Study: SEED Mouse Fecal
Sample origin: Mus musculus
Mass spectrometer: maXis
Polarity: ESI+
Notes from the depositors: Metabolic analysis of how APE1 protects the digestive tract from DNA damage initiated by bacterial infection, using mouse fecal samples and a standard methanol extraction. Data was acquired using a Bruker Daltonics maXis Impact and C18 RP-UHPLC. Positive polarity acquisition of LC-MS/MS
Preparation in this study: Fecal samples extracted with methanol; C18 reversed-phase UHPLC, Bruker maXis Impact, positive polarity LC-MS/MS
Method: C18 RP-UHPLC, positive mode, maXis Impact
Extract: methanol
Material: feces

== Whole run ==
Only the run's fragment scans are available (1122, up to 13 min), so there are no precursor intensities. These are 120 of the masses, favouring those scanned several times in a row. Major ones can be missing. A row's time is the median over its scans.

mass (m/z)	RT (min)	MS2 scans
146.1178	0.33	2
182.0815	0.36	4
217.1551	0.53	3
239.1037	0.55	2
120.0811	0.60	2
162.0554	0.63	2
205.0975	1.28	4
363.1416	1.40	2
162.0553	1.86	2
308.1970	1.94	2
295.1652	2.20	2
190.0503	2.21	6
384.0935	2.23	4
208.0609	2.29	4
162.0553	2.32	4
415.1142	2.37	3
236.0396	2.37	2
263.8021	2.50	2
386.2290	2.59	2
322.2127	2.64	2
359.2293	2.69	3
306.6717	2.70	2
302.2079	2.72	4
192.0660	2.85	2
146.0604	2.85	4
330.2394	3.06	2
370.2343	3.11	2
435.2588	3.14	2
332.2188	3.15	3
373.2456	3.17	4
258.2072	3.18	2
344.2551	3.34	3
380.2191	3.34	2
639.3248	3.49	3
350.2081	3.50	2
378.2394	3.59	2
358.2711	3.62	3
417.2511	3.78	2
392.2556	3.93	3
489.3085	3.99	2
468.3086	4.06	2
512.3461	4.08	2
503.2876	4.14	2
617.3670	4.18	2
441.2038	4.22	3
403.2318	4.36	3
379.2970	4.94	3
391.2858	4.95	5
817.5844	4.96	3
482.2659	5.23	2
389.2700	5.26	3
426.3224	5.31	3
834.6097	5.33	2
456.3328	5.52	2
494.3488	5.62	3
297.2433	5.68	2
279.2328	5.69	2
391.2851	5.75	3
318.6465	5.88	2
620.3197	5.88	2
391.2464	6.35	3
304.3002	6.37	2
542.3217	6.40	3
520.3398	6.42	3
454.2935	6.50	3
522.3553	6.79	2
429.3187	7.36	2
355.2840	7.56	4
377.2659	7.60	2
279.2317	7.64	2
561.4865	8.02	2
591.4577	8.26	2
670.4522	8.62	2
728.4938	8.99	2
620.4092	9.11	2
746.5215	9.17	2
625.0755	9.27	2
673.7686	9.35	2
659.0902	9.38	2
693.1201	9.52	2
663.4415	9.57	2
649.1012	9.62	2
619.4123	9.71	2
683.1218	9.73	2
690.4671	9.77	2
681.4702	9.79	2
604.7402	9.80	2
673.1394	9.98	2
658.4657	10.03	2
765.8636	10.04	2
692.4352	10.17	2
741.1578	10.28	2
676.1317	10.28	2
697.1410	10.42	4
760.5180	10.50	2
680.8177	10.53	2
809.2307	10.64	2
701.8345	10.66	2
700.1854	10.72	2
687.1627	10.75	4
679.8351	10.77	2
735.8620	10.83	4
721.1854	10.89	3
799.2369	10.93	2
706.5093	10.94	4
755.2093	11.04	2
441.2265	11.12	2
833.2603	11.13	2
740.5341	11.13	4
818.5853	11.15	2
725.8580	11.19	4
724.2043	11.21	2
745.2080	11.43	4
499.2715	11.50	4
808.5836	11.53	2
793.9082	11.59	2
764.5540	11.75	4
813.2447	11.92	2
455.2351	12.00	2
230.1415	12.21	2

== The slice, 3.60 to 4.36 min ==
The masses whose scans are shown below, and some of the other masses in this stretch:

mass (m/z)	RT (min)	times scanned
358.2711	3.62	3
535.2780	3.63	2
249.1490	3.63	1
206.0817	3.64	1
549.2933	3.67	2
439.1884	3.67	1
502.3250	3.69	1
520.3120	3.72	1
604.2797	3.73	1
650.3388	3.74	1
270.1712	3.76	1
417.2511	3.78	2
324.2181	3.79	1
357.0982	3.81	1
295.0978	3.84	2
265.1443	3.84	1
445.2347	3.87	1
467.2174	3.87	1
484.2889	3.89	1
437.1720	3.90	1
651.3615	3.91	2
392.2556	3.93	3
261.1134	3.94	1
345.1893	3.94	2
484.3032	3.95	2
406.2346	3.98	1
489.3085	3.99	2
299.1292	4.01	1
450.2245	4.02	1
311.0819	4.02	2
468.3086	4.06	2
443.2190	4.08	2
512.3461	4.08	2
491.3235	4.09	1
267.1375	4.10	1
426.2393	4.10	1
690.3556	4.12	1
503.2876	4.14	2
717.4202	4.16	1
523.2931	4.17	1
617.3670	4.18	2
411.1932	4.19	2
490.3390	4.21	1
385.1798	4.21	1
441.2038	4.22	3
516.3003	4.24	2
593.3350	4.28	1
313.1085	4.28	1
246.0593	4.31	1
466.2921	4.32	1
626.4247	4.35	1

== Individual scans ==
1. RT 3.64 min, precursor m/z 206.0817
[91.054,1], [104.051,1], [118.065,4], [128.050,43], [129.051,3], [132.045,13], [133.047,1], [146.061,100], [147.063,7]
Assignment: Tentatively Methyl oxindole-3-acetate, COC(=O)CC1C(=O)Nc2ccccc21 (C11H11NO3, [M+H]+).
Ranked candidates for C11H11NO3 [M+H]+:
- Methyl oxindole-3-acetate, COC(=O)CC1C(=O)Nc2ccccc21 (0.70)
- 2-(4-oxo-2,3-dihydro-1H-quinolin-2-yl)acetic acid, O=C(O)CC1CC(=O)c2ccccc2N1 (0.04)
- none of these (0.26)
Peak formulas, by exact mass:
- 146.061 = C9H8NO+ loss of C2H4O2
- 132.045 = C8H6NO+ loss of C3H6O2
- 128.050 = C9H6N+ loss of C2H6O3

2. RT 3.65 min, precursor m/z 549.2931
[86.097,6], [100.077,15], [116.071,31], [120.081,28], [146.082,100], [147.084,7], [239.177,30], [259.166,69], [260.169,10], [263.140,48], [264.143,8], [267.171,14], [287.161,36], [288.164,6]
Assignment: Best ion formula, uncertain: C27H41N4O8+.
Peak formulas, by exact mass:
- 287.161 = C13H23N2O5+
- 267.171 = C14H23N2O3+
- 263.140 = C14H19N2O3+
- 259.166 = C12H23N2O4+
- 239.177 = C13H23N2O2+
- 146.082 = C6H12NO3+
- 120.081 = C8H10N+
- 116.071 = C5H10NO2+
- 100.077 = C5H10NO+
- 86.097 = C5H12N+

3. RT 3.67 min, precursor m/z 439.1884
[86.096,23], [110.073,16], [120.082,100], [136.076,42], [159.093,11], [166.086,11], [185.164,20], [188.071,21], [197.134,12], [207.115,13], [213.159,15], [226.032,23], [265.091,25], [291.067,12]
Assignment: Best ion formula, uncertain: C24H27N2O6+. This scan alone may not settle the call.
Peak formulas, by exact mass:
- 291.067 = C18H11O4+
- 207.115 = C11H15N2O2+
- 197.134 = C15H17+
- 188.071 = C11H10NO2+
- 166.086 = C9H12NO2+
- 159.093 = C10H11N2+
- 136.076 = C8H10NO+
- 120.082 = C8H10N+
- 86.096 = C5H12N+

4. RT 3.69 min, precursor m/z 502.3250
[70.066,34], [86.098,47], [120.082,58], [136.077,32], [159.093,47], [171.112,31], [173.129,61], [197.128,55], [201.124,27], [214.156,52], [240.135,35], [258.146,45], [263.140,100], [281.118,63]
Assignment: Fragments with one fitting formula: 159.093 C10H11N2+, 120.082 C8H10N+. Possible markers: 159.093 (tryptophan immonium), 120.082 (phenylalanine immonium). No confident formula. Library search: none.

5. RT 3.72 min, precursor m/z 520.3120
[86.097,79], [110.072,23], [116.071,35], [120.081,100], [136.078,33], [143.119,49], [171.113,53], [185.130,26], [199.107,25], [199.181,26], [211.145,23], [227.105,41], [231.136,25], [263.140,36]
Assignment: Fragments with one fitting formula: 143.119 C7H15N2O+, 120.081 C8H10N+, 116.071 C5H10NO2+, 86.097 C5H12N+. Possible markers: 120.081 (phenylalanine immonium), 86.097 (leucine or isoleucine immonium). No confident formula. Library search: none.

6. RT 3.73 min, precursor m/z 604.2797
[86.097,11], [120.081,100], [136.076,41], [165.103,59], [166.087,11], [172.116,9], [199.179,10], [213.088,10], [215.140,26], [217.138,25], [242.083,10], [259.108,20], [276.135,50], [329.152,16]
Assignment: Ion C32H38N5O7+, likely [M+H]+ of C32H37N5O7; structure open.
Ranked candidates for C32H37N5O7 [M+H]+:
- NC(=O)CCC(NC(=O)C(N)Cc1ccccc1)C(=O)NC(Cc1ccc(O)cc1)C(=O)NC(Cc1ccccc1)C(=O)O (in silico) (0.20)
- none of these (0.80)
Peak formulas, by exact mass:
- 329.152 = C18H21N2O4+
- 276.135 = C14H18N3O3+
- 259.108 = C14H15N2O3+
- 215.140 = C10H19N2O3+
- 213.088 = C9H13N2O4+
- 166.087 = C9H12NO2+
- 165.103 = C9H13N2O+
- 136.076 = C8H10NO+
- 120.081 = C8H10N+
- 86.097 = C5H12N+

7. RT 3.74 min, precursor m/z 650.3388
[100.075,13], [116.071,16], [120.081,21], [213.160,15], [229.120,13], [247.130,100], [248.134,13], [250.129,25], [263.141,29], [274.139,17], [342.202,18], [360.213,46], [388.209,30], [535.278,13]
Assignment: Ion C31H48N5O10+, likely [M+H]+ of C31H47N5O10; structure open.
Peak formulas, by exact mass:
- 535.278 = C26H39N4O8+
- 388.209 = C17H30N3O7+
- 360.213 = C16H30N3O6+
- 342.202 = C16H28N3O5+
- 274.139 = C11H20N3O5+
- 263.141 = C14H19N2O3+
- 247.130 = C10H19N2O5+
- 213.160 = C11H21N2O2+
- 120.081 = C8H10N+
- 116.071 = C5H10NO2+
- 100.075 = C5H10NO+

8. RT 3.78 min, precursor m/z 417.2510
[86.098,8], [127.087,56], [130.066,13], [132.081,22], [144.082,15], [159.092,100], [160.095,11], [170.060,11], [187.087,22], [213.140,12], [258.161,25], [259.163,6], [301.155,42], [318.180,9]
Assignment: Ion C22H33N4O4+, likely [M+H]+ of C22H32N4O4; structure open. Likely class: Polypeptides.
Ranked candidates for C22H32N4O4 [M+H]+:
- CC(C)CC(NC(=O)C(Cc1c[nH]c2ccccc12)NC(=O)C(N)C(C)C)C(=O)O (0.08)
- CCC(C)C(NC(=O)C(Cc1c[nH]c2ccccc12)NC(=O)C(N)C(C)C)C(=O)O (0.05)
- none of these (0.87)
Peak formulas, by exact mass:
- 301.155 = C17H21N2O3+
- 258.161 = C15H20N3O+
- 213.140 = C14H17N2+
- 187.087 = C11H11N2O+
- 170.060 = C11H8NO+
- 159.092 = C10H11N2+
- 144.082 = C10H10N+
- 132.081 = C9H10N+
- 130.066 = C9H8N+
- 127.087 = C6H11N2O+

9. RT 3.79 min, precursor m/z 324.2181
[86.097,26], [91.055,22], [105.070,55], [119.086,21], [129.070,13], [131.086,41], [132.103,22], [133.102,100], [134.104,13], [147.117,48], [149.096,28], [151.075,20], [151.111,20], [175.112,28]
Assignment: [M+H]+ of C18H29NO4; a weak lead is JA-L-Ile, CCC=CCC1C(=O)CCC1CC(=O)NC(C(=O)O)C(C)CC or something close to it.
Peak formulas, by exact mass:
- 175.112 = C12H15O+
- 151.111 = C10H15O+
- 151.075 = C9H11O2+
- 149.096 = C10H13O+
- 147.117 = C11H15+
- 133.102 = C10H13+
- 132.103 = C6H14NO2+
- 131.086 = C10H11+
- 129.070 = C10H9+
- 119.086 = C9H11+
- 105.070 = C8H9+
- 91.055 = C7H7+
- 86.097 = C5H12N+

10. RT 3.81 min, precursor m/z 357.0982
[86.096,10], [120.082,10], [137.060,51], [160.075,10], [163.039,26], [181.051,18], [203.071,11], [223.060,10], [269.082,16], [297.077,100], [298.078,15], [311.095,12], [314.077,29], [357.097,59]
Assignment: Losses from the precursor: C2H4O2 to 297.077. Fragments with one fitting formula: 120.082 C8H10N+, 86.096 C5H12N+. No confident formula. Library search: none.

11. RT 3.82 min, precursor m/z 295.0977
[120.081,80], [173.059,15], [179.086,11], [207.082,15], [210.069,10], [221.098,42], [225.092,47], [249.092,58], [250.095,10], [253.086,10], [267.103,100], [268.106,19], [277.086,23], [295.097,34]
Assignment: Losses from the precursor: CO to 267.103, CH2O2 to 249.092, C2H2O3 to 221.098. Fragments with one fitting formula: 120.081 C8H10N+. Possible markers: 120.081 (phenylalanine immonium). No confident formula. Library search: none.

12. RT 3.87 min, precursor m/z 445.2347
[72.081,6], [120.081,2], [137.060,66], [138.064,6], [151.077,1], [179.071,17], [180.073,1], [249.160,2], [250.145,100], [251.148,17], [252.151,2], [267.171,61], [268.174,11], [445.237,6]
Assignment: Tentatively JBIR-94, COc1cc(CCC(=O)NCCCCNC(=O)CCc2ccc(O)c(OC)c2)ccc1O (C24H32N2O6, [M+H]+). Likely class: Phenols.
Ranked candidates for C24H32N2O6 [M+H]+:
- JBIR-94, COc1cc(CCC(=O)NCCCCNC(=O)CCc2ccc(O)c(OC)c2)ccc1O (0.69)
- none of these (0.31)
Peak formulas, by exact mass:
- 445.237 = C24H33N2O6+ precursor
- 267.171 = C14H23N2O3+
- 250.145 = C14H20NO3+
- 179.071 = C10H11O3+
- 137.060 = C8H9O2+
- 72.081 = C4H10N+

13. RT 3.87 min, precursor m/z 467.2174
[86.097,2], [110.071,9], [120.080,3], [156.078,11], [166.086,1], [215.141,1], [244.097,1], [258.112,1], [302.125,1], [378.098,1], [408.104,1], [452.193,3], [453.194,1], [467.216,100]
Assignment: Elutes with scan 12, and the two masses fit one molecule, C24H32N2O6, as [M+H]+ there and [M+Na]+ here. Tentatively JBIR-94, COc1cc(CCC(=O)NCCCCNC(=O)CCc2ccc(O)c(OC)c2)ccc1O (C24H32N2O6, [M+Na]+). Another ion of the same compound would help confirm this.
Peak formulas, by exact mass:
- 467.216 = C24H32N2NaO6+ precursor
- 452.193 = C23H29N2NaO6+•
- 258.112 = C13H17NNaO3+
- 244.097 = C14H14NO3+
- 215.141 = C13H20NaO+
- 166.086 = C9H12NO2+
- 120.080 = C8H10N+
- 86.097 = C5H12N+

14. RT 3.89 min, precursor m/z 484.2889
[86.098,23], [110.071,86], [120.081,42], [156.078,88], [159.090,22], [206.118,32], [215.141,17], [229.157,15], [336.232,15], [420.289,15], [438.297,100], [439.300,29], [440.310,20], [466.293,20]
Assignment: Fragments with one fitting formula: 120.081 C8H10N+, 110.071 C5H8N3+. Possible markers: 120.081 (phenylalanine immonium), 110.071 (histidine immonium). No confident formula. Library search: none.

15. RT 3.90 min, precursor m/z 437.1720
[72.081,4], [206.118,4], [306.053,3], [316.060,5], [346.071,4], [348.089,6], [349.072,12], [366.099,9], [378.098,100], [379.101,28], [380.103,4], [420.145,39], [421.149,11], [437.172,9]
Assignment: Losses from the precursor: NH3 to 420.145, C3H9N to 378.098. Formula candidates: C24H25N2O6+ 0.84. Under C24H25N2O6+: fragment formulas: 420.145 C24H22NO6+, 378.098 C21H16NO6+, 366.099 C20H16NO6+, 349.072 C20H13O6+, 348.089 C20H14NO5+, 72.081 C4H10N+. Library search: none.

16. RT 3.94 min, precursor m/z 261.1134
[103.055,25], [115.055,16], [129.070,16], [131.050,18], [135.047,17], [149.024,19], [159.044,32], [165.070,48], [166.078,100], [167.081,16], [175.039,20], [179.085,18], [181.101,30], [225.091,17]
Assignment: Composition C15H17O4+; not identified further.
Peak formulas, by exact mass:
- 225.091 = C15H13O2+ loss of 2 H2O
- 181.101 = C14H13+ loss of CH4O4
- 175.039 = C10H7O3+ loss of C5H10O
- 166.078 = C13H10+•
- 165.070 = C13H9+
- 159.044 = C10H7O2+
- 149.024 = C8H5O3+
- 131.050 = C9H7O+
- 129.070 = C10H9+
- 115.055 = C9H7+
- 103.055 = C8H7+

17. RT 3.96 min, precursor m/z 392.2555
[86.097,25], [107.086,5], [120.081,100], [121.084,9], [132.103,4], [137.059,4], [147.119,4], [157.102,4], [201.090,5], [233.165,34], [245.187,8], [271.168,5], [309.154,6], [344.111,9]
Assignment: [M+H]+ of C21H33N3O4; a weak lead is Phe-Ile-Leu, CCC(C)C(NC(=O)C(N)Cc1ccccc1)C(=O)NC(CC(C)C)C(=O)O or something close to it. Likely class: Polypeptides.
Peak formulas, by exact mass:
- 245.187 = C12H25N2O3+
- 233.165 = C14H21N2O+
- 157.102 = C12H13+
- 137.059 = C8H9O2+
- 120.081 = C8H10N+
- 107.086 = C8H11+
- 86.097 = C5H12N+

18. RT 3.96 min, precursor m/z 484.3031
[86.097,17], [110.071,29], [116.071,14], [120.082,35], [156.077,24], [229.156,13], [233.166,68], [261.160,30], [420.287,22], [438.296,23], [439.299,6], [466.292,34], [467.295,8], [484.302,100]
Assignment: Losses from the precursor: H2O to 466.292, CH2O2 to 438.296, CH2O2 + H2O to 420.287. Formula candidates: C24H42N3O7+ 0.74. Top candidate: [M+H]+ of C24H41N3O7. Under C24H42N3O7+: assigned ions: 466.292 C24H40N3O6+, 438.296 C23H40N3O5+, 420.287 C23H38N3O4+, 261.160 C15H21N2O2+, 233.166 C14H21N2O+, 229.156 C11H21N2O3+, 156.077 C6H10N3O2+, 120.082 C8H10N+, 116.071 C5H10NO2+, 110.071 C5H8N3+, 86.097 C5H12N+. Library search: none.

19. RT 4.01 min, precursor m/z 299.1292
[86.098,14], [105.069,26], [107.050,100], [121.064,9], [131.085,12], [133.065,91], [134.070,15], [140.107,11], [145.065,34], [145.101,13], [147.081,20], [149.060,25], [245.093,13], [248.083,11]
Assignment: Fragments with one fitting formula: 145.101 C11H13+, 140.107 C8H14NO+, 131.085 C10H11+, 107.050 C7H7O+. No confident formula. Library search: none.

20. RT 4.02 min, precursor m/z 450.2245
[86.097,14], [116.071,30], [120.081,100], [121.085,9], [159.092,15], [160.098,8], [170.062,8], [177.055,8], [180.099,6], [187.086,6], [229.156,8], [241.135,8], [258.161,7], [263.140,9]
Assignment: Ion C22H32N3O7+, likely [M+H]+ of C22H31N3O7; structure open. This scan alone may not settle the call.
Peak formulas, by exact mass:
- 263.140 = C14H19N2O3+
- 258.161 = C15H20N3O+
- 241.135 = C15H17N2O+
- 229.156 = C11H21N2O3+
- 187.086 = C11H11N2O+
- 180.099 = C5H14N3O4+
- 177.055 = C10H9O3+
- 160.098 = C7H14NO3+
- 159.092 = C10H11N2+
- 120.081 = C8H10N+
- 116.071 = C5H10NO2+
- 86.097 = C5H12N+

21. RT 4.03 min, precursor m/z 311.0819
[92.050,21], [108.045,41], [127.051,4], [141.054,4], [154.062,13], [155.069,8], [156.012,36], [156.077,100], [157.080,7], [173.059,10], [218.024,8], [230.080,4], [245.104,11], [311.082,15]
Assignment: [M+H]+ of C12H14N4O4S, probably Sulfadimethoxine, COc1cc(NS(=O)(=O)c2ccc(N)cc2)nc(OC)n1.
Ranked candidates for C12H14N4O4S [M+H]+:
- Sulfadimethoxine, COc1cc(NS(=O)(=O)c2ccc(N)cc2)nc(OC)n1 (0.79)
- sulphamoprine, COc1cc(OC)nc(NS(=O)(=O)c2ccc(N)cc2)n1 (0.09)
- Sulfadoxine, COc1ncnc(NS(=O)(=O)c2ccc(N)cc2)c1OC (0.05)
- none of these (0.07)
Peak formulas, by exact mass:
- 311.082 = C12H15N4O4S+ precursor
- 245.104 = C12H13N4O2+ loss of H2O2S
- 218.024 = C6H8N3O4S+ (piece *S(=O)(=O)Nc1cc(OC)nc(OC)n1)
- 156.077 = C6H10N3O2+ (piece *Nc1cc(OC)nc(OC)n1)
- 156.012 = C6H6NO2S+ (piece *S(=O)(=O)c1ccc(N)cc1)
- 154.062 = C6H8N3O2+ (piece *Nc1cc(OC)nc(OC)n1)
- 108.045 = C6H6NO+
- 92.050 = C6H6N+ (piece *c1ccc(N)cc1)

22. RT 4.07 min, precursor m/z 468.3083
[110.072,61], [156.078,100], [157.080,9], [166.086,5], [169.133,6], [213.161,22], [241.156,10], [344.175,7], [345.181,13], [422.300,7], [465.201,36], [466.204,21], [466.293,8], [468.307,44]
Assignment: Best ion formula, uncertain: C24H42N3O6+.
Peak formulas, by exact mass:
- 468.307 = C24H42N3O6+ precursor
- 241.156 = C12H21N2O3+
- 213.161 = C11H21N2O2+
- 166.086 = C9H12NO2+
- 156.078 = C6H10N3O2+
- 110.072 = C5H8N3+

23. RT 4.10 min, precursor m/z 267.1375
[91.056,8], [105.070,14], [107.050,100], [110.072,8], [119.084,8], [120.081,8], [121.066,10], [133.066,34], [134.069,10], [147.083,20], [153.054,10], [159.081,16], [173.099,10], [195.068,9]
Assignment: Best ion formula, uncertain: C18H19O2+. This scan alone may not settle the call.
Peak formulas, by exact mass:
- 159.081 = C11H11O+
- 121.066 = C8H9O+
- 107.050 = C7H7O+
- 105.070 = C8H9+

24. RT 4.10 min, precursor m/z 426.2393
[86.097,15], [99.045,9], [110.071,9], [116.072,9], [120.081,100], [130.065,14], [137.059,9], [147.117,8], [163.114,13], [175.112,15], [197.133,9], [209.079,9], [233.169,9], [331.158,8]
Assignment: Ion C24H32N3O4+, likely [M+H]+ of C24H31N3O4; structure open.
Ranked candidates for C24H31N3O4 [M+H]+:
- Phe-Ile-Phe, CCC(C)C(NC(=O)C(N)Cc1ccccc1)C(=O)NC(Cc1ccccc1)C(=O)O (0.21)
- Phe-Phe-Ile, CCC(C)C(NC(=O)C(Cc1ccccc1)NC(=O)C(N)Cc1ccccc1)C(=O)O (0.13)
- Phe-Phe-Leu, CC(C)CC(NC(=O)C(Cc1ccccc1)NC(=O)C(N)Cc1ccccc1)C(=O)O (0.12)
- Phe-Leu-Phe, CC(C)CC(NC(=O)C(N)Cc1ccccc1)C(=O)NC(Cc1ccccc1)C(=O)O (0.11)
- Leu-Phe-Phe, CC(C)CC(N)C(=O)NC(Cc1ccccc1)C(=O)NC(Cc1ccccc1)C(=O)O (0.04)
- none of these (0.39)
Peak formulas, by exact mass:
- 197.133 = C15H17+
- 175.112 = C12H15O+
- 147.117 = C11H15+
- 137.059 = C8H9O2+
- 130.065 = C9H8N+
- 120.081 = C8H10N+
- 116.072 = C5H10NO2+
- 110.071 = C5H8N3+
- 86.097 = C5H12N+

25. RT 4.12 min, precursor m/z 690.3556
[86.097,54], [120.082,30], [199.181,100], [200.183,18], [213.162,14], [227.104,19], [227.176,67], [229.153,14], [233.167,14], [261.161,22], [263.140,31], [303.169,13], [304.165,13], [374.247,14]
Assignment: Fragments with one fitting formula: 120.082 C8H10N+, 86.097 C5H12N+. Possible markers: 120.082 (phenylalanine immonium), 86.097 (leucine or isoleucine immonium). No confident formula. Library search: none.

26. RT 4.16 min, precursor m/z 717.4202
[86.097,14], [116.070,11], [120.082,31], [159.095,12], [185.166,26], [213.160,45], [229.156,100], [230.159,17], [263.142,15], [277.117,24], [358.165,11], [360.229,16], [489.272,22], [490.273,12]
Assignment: Ion C36H57N6O9+, likely [M+H]+ of C36H56N6O9; structure open. This scan alone may not settle the call.
Peak formulas, by exact mass:
- 490.273 = C31H38O5+•
- 489.272 = C25H37N4O6+
- 360.229 = C20H30N3O3+
- 358.165 = C20H24NO5+
- 263.142 = C17H17N3+•
- 229.156 = C11H21N2O3+
- 213.160 = C11H21N2O2+
- 185.166 = C10H21N2O+
- 120.082 = C8H10N+
- 86.097 = C5H12N+

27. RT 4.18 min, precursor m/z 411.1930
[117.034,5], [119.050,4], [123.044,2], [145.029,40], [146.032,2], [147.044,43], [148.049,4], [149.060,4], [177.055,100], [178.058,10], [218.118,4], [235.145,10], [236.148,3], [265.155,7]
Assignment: [M+H]+ of C23H26N2O5, probably COc1cc(C=CC(=O)NCCCCNC(=O)C=Cc2ccc(O)cc2)ccc1O.
Ranked candidates for C23H26N2O5 [M+H]+:
- COc1cc(C=CC(=O)NCCCCNC(=O)C=Cc2ccc(O)cc2)ccc1O (0.73)
- Coumaroyl feruloylputrescine, COc1cc(C=CC(=O)N(CCCCN)C(=O)C=Cc2ccc(O)cc2)ccc1O (0.04)
- none of these (0.23)
Peak formulas, by exact mass:
- 265.155 = C14H21N2O3+
- 235.145 = C13H19N2O2+ (piece *NCCCCNC(=O)C=Cc1ccc(O)cc1)
- 218.118 = C13H16NO2+ (piece *CCCCNC(=O)C=Cc1ccc(O)cc1)
- 177.055 = C10H9O3+ feruloyl acylium
- 149.060 = C9H9O2+
- 147.044 = C9H7O2+ coumaroyl acylium
- 145.029 = C9H5O2+
- 117.034 = C8H5O+

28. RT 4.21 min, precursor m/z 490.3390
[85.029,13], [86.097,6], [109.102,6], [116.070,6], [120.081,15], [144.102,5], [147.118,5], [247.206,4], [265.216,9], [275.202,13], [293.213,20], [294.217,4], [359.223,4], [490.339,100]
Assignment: Fragments with one fitting formula: 144.102 C7H14NO2+, 120.081 C8H10N+, 116.070 C5H10NO2+, 86.097 C5H12N+, 85.029 C4H5O2+. Possible markers: 120.081 (phenylalanine immonium), 86.097 (leucine or isoleucine immonium). No confident formula. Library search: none.

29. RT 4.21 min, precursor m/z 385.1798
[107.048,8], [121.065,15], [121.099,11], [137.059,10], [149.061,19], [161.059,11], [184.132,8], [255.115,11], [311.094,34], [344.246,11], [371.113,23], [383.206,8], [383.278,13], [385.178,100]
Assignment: No confident formula. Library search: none.

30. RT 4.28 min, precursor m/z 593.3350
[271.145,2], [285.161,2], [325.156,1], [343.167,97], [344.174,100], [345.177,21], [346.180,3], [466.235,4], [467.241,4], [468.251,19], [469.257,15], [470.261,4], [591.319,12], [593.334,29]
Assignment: Ion C33H45N4O6+, likely [M+H]+ of C33H44N4O6; structure open.
Ranked candidates for C33H44N4O6 [M+H]+:
- CCC1=C(C)C(=O)NC1CC1=NC(=Cc2[nH]c(CC3NC(=O)C(CC)C3C)c(C)c2CCC(=O)O)C(CCC(=O)O)=C1C (in silico) (0.12)
- CCC=C(C)C(Cc1[nH]c(C=C2N=C(CC3NC(=O)C(C)=C3CC)C(C)=C2CCC(=O)O)c(CCC(=O)O)c1C)NC=O (0.04)
- none of these (0.84)
Peak formulas, by exact mass:
- 593.334 = C33H45N4O6+ precursor
- 469.257 = C26H35N3O5+•
- 468.251 = C26H34N3O5+
- 466.235 = C26H32N3O5+
- 344.174 = C19H24N2O4+•
- 343.167 = C19H23N2O4+

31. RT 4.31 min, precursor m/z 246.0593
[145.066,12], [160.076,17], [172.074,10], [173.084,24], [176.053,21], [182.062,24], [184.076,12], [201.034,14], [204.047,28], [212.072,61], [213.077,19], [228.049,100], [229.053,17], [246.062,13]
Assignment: Best ion formula, uncertain: C13H12NO2S+. This scan alone may not settle the call.
Ranked candidates for C13H11NO2S [M+H]+:
- 2-(2-aminophenyl)sulfanylbenzoic acid, Nc1ccccc1Sc1ccccc1C(=O)O (0.10)
- 2-methyl-10H-phenothiazine 5,5-dioxide, Cc1ccc2c(c1)Nc1ccccc1S2(=O)=O (0.03)
- O=C(O)c1cc2n(c1-c1ccccc1)CSC2 (0.03)
- none of these (0.84)
Peak formulas, by exact mass:
- 228.049 = C13H10NOS+ loss of H2O
- 212.072 = C13H10NO2+ loss of H2S
- 184.076 = C12H10NO+ loss of CH2OS
- 176.053 = C10H10NS+ loss of C3H2O2
- 173.084 = C11H11NO+•
- 160.076 = C10H10NO+ loss of C3H2OS

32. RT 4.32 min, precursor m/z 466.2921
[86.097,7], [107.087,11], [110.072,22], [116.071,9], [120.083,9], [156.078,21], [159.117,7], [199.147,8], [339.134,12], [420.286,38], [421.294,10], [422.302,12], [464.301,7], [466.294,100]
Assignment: Best ion formula, uncertain: C24H40N3O6+.
Peak formulas, by exact mass:
- 466.294 = C24H40N3O6+ precursor
- 422.302 = C23H40N3O4+ loss of CO2
- 421.294 = C23H39N3O4+•
- 420.286 = C23H38N3O4+ loss of CH2O2
- 159.117 = C12H15+
- 156.078 = C6H10N3O2+
- 116.071 = C5H10NO2+
- 110.072 = C5H8N3+
- 86.097 = C5H12N+

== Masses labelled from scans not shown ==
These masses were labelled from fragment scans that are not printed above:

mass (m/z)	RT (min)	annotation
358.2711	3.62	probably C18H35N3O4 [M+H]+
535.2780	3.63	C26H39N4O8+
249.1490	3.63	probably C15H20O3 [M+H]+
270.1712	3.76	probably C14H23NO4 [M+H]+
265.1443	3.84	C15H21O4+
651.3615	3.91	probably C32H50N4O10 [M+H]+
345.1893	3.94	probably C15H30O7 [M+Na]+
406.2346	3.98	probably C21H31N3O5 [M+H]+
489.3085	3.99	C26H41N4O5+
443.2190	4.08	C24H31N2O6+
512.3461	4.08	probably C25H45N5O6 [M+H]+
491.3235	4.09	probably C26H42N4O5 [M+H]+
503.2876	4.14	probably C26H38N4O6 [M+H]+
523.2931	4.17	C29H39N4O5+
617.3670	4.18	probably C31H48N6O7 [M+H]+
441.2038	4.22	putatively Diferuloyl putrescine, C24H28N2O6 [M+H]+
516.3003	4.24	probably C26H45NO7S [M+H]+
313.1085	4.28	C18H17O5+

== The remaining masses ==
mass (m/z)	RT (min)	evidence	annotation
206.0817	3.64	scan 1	tentatively Methyl oxindole-3-acetate, C11H11NO3 [M+H]+
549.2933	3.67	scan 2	tentatively C27H41N4O8+
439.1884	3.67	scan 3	tentatively C24H27N2O6+
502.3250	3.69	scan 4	unlabelled
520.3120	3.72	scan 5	unlabelled
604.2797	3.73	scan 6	probably C32H37N5O7 [M+H]+
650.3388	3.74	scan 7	probably C31H47N5O10 [M+H]+
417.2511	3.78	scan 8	probably C22H32N4O4 [M+H]+
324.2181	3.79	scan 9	tentatively JA-L-Ile or an isomer, C18H29NO4 [M+H]+
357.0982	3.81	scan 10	unlabelled
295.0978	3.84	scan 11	unlabelled
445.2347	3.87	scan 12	tentatively JBIR-94, C24H32N2O6 [M+H]+
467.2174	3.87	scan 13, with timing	probably [M+Na]+ of the molecule that gives 445.2347 (tentatively JBIR-94)
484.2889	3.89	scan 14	unlabelled
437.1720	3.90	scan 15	unlabelled
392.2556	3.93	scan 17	tentatively Phe-Ile-Leu or an isomer, C21H33N3O4 [M+H]+
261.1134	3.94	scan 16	C15H17O4+
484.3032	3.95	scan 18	unlabelled
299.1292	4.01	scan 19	unlabelled
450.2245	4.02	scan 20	probably C22H31N3O7 [M+H]+
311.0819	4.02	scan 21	likely Sulfadimethoxine, C12H14N4O4S [M+H]+, often an added standard
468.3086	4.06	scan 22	tentatively C24H42N3O6+
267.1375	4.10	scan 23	tentatively C18H19O2+
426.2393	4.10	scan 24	probably C24H31N3O4 [M+H]+
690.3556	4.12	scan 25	unlabelled
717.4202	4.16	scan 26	probably C36H56N6O9 [M+H]+
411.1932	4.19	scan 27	likely COc1cc(C=CC(=O)NCCCCNC(=O)C=Cc2ccc(O)cc2)ccc1O, C23H26N2O5 [M+H]+
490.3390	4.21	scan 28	unlabelled
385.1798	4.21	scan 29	unlabelled
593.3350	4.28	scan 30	probably C33H44N4O6 [M+H]+
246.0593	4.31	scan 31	tentatively C13H12NO2S+
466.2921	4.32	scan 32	tentatively C24H40N3O6+
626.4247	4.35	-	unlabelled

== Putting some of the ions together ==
- At 3.87 min, 2 masses probably come from one molecule, tentatively JBIR-94 (C24H32N2O6): 445.2347 [M+H]+ and 467.2174 [M+Na]+.